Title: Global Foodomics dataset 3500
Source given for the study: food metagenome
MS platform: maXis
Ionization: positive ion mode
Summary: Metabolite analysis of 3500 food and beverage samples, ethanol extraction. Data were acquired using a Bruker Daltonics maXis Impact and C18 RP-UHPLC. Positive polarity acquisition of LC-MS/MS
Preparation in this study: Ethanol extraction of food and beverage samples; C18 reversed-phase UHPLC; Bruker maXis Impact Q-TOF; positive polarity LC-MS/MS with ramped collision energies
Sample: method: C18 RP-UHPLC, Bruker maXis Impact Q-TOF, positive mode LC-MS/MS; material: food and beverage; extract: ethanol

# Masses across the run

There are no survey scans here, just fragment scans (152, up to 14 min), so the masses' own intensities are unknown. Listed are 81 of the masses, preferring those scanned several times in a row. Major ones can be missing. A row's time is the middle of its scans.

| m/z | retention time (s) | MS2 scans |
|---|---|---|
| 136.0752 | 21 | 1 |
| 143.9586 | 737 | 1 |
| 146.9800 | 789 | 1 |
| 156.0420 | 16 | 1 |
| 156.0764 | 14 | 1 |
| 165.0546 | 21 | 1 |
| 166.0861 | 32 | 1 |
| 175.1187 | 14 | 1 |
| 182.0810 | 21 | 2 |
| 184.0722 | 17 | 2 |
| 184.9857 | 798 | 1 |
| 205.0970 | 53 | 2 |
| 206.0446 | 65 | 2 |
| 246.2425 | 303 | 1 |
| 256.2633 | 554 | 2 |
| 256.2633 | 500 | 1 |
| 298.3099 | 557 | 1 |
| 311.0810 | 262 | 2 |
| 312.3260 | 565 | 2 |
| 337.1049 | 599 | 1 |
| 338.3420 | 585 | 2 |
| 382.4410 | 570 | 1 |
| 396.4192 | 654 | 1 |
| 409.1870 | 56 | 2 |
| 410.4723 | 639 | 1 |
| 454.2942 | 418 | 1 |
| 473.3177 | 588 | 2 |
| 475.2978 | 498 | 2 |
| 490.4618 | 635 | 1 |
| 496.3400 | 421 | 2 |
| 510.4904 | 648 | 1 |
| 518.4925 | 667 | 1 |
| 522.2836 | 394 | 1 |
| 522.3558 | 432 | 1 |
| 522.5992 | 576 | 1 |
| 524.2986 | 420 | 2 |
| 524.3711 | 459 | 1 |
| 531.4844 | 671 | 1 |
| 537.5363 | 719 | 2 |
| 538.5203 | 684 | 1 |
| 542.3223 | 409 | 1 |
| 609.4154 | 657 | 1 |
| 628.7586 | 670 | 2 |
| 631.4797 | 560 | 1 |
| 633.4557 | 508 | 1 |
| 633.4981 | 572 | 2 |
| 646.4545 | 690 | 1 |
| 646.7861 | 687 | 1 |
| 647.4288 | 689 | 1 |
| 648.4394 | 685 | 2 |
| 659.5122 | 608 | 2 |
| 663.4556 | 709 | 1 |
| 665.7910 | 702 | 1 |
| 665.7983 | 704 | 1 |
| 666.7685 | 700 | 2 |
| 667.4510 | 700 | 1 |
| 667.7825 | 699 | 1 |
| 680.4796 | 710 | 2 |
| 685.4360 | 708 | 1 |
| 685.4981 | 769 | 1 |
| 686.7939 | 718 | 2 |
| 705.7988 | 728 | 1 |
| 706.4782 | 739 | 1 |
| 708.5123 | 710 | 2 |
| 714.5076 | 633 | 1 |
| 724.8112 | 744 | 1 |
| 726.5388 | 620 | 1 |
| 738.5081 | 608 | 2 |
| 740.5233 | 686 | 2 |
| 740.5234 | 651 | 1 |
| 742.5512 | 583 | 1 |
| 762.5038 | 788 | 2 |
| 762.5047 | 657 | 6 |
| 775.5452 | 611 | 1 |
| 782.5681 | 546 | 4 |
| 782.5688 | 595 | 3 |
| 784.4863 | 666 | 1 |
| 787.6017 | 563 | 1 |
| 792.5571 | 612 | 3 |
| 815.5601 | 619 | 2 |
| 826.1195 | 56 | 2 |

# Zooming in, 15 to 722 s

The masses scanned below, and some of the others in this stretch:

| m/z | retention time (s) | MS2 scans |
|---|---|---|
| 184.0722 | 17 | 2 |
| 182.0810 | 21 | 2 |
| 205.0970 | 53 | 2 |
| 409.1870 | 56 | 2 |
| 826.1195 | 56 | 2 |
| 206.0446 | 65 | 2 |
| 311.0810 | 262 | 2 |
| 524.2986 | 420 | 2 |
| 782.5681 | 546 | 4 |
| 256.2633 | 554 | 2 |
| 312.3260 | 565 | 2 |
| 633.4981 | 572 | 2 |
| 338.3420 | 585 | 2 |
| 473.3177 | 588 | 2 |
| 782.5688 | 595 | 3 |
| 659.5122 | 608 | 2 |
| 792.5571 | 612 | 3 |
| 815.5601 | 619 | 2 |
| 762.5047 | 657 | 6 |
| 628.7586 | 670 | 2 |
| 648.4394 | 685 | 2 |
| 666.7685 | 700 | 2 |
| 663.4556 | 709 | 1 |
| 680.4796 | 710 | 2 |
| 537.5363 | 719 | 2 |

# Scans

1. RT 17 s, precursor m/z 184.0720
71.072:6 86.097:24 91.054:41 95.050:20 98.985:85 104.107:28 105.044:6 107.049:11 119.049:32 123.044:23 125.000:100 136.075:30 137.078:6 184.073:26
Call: Likely Phosphocholine, C[N+](C)(C)CCOP(=O)([O-])O (C5H15NO4P, [M]+). Confidence 0.89.
Annotated peaks:
- m/z 184.073 C5H15NO4P+ precursor
- m/z 125.000 C2H6O4P+
- m/z 104.107 C5H14NO+ choline
- m/z 98.985 H4O4P+
- m/z 86.097 C5H12N+
Ranked candidates for C5H14NO4P [M]+:
- Phosphocholine, C[N+](C)(C)CCOP(=O)([O-])O 0.89
- not listed 0.11

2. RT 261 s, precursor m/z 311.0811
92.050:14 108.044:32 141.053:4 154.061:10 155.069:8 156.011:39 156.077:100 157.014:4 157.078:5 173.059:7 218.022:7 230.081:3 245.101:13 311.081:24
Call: Likely Sulfadimethoxine, COc1cc(NS(=O)(=O)c2ccc(N)cc2)nc(OC)n1 (C12H14N4O4S, [M+H]+). Confidence 0.79. Likely class: Benzene and substituted derivatives.
Annotated peaks:
- m/z 311.081 C12H15N4O4S+ precursor
- m/z 218.022 C6H8N3O4S+ (piece *S(=O)(=O)Nc1cc(OC)nc(OC)n1)
- m/z 156.077 C6H10N3O2+ (piece *Nc1cc(OC)nc(OC)n1)
- m/z 156.011 C6H6NO2S+ (piece *S(=O)(=O)c1ccc(N)cc1)
- m/z 155.069 C8H11O3+
- m/z 154.061 C6H8N3O2+ (piece *Nc1cc(OC)nc(OC)n1)
- m/z 108.044 C6H6NO+
- m/z 92.050 C6H6N+ (piece *c1ccc(N)cc1)
Ranked candidates for C12H14N4O4S [M+H]+:
- Sulfadimethoxine, COc1cc(NS(=O)(=O)c2ccc(N)cc2)nc(OC)n1 0.79
- sulphamoprine, COc1cc(OC)nc(NS(=O)(=O)c2ccc(N)cc2)n1 0.09
- Sulfadoxine, COc1ncnc(NS(=O)(=O)c2ccc(N)cc2)c1OC 0.05
- not listed 0.07

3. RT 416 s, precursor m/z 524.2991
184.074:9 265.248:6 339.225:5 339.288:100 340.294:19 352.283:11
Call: A weak lead: LPS 18:1, C24H46NO9P, [M+H]+. Confidence 0.64.
Annotated peaks:
- m/z 352.283 C21H38NO3+
- m/z 339.288 C21H39O3+
- m/z 184.074 C5H15NO4P+

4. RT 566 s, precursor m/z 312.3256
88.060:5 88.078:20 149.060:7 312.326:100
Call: Ion formula probably C20H42NO+.

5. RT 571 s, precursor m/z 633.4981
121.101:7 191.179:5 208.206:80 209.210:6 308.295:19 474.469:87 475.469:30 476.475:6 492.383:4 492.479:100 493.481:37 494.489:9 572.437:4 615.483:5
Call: Probably PE-Cer 32:1;O2, C34H69N2O6P, as [M+H]+. Confidence 0.72.
Annotated peaks:
- m/z 615.483 C34H68N2O5P+
- m/z 492.479 C32H62NO2+
- m/z 492.383 C26H55NO5P+
- m/z 474.469 C32H60NO+
- m/z 308.295 C20H38NO+
- m/z 208.206 C14H26N+
- m/z 191.179 C14H23+
- m/z 121.101 C9H13+

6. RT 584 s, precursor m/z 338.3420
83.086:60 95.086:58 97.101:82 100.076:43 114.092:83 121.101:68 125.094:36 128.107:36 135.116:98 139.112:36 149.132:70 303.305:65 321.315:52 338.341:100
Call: The ion is C22H44NO+. Confidence 1.00. Likely class: Fatty Acyls.
Annotated peaks:
- m/z 338.341 C22H44NO+ precursor
- m/z 321.315 C22H41O+
- m/z 303.305 C22H39+
- m/z 149.132 C11H17+
- m/z 139.112 C9H15O+
- m/z 128.107 C7H14NO+
- m/z 121.101 C9H13+
- m/z 114.092 C6H12NO+
- m/z 100.076 C5H10NO+
- m/z 97.101 C7H13+
- m/z 95.086 C7H11+
- m/z 83.086 C6H11+

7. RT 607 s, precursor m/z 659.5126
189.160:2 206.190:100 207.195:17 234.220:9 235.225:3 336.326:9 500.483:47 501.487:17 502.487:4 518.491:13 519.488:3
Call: Probably PE-Cer 34:2;O2, C36H71N2O6P, as [M+H]+. Confidence 0.78.
Annotated peaks:
- m/z 518.491 C34H64NO2+
- m/z 500.483 C34H62NO+
- m/z 336.326 C22H42NO+
- m/z 234.220 C16H28N+
- m/z 206.190 C14H24N+

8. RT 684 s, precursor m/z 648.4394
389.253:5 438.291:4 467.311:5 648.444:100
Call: Ion formula probably C39H63NNaO3S+. This scan alone may not settle the call. Confidence 0.66.
Annotated peaks:
- m/z 648.444 C39H63NNaO3S+ precursor
- m/z 438.291 C27H43NaOS+•
- m/z 389.253 C24H37O2S+

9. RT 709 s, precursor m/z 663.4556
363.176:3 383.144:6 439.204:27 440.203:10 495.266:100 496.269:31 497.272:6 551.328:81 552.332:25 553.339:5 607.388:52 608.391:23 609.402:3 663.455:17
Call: Neutral formula C42H63O4P ([M+H]+); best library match Tris(2,4-di-tert-butylphenyl)phosphate, SMILES CC(C)(C)c1ccc(OP(=O)(Oc2ccc(C(C)(C)C)cc2C(C)(C)C)Oc2ccc(C(C)(C)C)cc2C(C)(C)C)c(C(C)(C)C)c1.
Annotated peaks:
- m/z 663.455 C42H64O4P+ precursor
- m/z 607.388 C38H56O4P+
- m/z 551.328 C34H48O4P+
- m/z 495.266 C30H40O4P+
- m/z 439.204 C26H32O4P+

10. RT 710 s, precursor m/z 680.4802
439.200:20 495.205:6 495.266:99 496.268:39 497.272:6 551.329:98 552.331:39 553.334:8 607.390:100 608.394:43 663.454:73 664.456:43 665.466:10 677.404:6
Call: Appears at about the same time as scan 9, and the two masses fit one molecule, C42H63O4P, as [M+H]+ there and [M+NH4]+ here. Likely Tris(2,4-di-tert-butylphenyl)phosphate, CC(C)(C)c1ccc(OP(=O)(Oc2ccc(C(C)(C)C)cc2C(C)(C)C)Oc2ccc(C(C)(C)C)cc2C(C)(C)C)c(C(C)(C)C)c1 (C42H63O4P, [M+NH4]+). Confidence 0.80. Likely class: Organic phosphoric acids and derivatives.
Annotated peaks:
- m/z 663.454 C42H64O4P+
- m/z 607.390 C38H56O4P+
- m/z 551.329 C34H48O4P+
- m/z 495.266 C30H40O4P+
Ranked candidates for C42H63O4P [M+NH4]+:
- Tris(2,4-di-tert-butylphenyl)phosphate, CC(C)(C)c1ccc(OP(=O)(Oc2ccc(C(C)(C)C)cc2C(C)(C)C)Oc2ccc(C(C)(C)C)cc2C(C)(C)C)c(C(C)(C)C)c1 0.80
- not listed 0.20

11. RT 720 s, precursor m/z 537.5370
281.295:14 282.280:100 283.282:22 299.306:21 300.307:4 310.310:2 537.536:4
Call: Tentatively N-[2-(hexadecanoylamino)ethyl]hexadecanamide, CCCCCCCCCCCCCCCC(=O)NCCNC(=O)CCCCCCCCCCCCCCC or a related isomer (C34H68N2O2, [M+H]+). Confidence 0.68. Likely class: Fatty Acyls.
Annotated peaks:
- m/z 537.536 C34H69N2O2+ precursor
- m/z 299.306 C18H39N2O+
- m/z 282.280 C18H36NO+
- m/z 281.295 C18H37N2+

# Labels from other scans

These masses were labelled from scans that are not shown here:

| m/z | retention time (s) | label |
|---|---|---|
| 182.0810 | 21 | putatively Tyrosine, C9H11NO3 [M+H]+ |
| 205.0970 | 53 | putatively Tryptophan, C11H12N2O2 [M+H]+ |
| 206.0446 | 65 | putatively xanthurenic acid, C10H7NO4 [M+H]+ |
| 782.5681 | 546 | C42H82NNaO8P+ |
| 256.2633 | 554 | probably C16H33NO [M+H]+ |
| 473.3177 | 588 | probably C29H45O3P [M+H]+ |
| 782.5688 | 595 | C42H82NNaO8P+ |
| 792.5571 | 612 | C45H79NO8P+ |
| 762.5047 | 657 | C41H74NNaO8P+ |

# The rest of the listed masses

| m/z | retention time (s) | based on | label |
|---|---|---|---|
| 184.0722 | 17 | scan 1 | likely Phosphocholine, C5H15NO4P [M]+ |
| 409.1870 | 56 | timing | probably [2M+H]+ of the molecule that gives 205.0970 (putatively Tryptophan) |
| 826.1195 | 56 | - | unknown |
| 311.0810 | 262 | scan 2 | likely Sulfadimethoxine, C12H14N4O4S [M+H]+, often an added standard |
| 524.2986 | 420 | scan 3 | tentatively LPS 18:1, C24H46NO9P [M+H]+ |
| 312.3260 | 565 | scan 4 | tentatively C20H42NO+ |
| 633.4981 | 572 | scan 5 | likely PE-Cer 32:1;O2, C34H69N2O6P [M+H]+ |
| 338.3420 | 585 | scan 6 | C22H44NO+ |
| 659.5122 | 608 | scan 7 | likely PE-Cer 34:2;O2, C36H71N2O6P [M+H]+ |
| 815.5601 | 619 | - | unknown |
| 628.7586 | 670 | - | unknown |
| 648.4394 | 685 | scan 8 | tentatively C39H63NNaO3S+ |
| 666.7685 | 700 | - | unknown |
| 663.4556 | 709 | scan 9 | putatively Tris(2,4-di-tert-butylphenyl)phosphate, C42H63O4P [M+H]+, usually a lab contaminant |
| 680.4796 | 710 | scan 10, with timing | probably [M+NH4]+ of the molecule that gives 663.4556 (putatively Tris(2,4-di-tert-butylphenyl)phosphate), usually a lab contaminant |
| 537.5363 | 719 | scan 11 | tentatively N-[2-(hexadecanoylamino)ethyl]hexadecanamide or an isomer, C34H68N2O2 [M+H]+, usually a lab contaminant |

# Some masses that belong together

- At 53 s, 2 masses probably come from one molecule, putatively Tryptophan (C11H12N2O2): 205.0970 [M+H]+ and 409.1870 [2M+H]+.
- At 709 s, 2 masses probably come from one molecule, putatively Tris(2,4-di-tert-butylphenyl)phosphate (C42H63O4P), usually a lab contaminant: 663.4556 [M+H]+ and 680.4796 [M+NH4]+.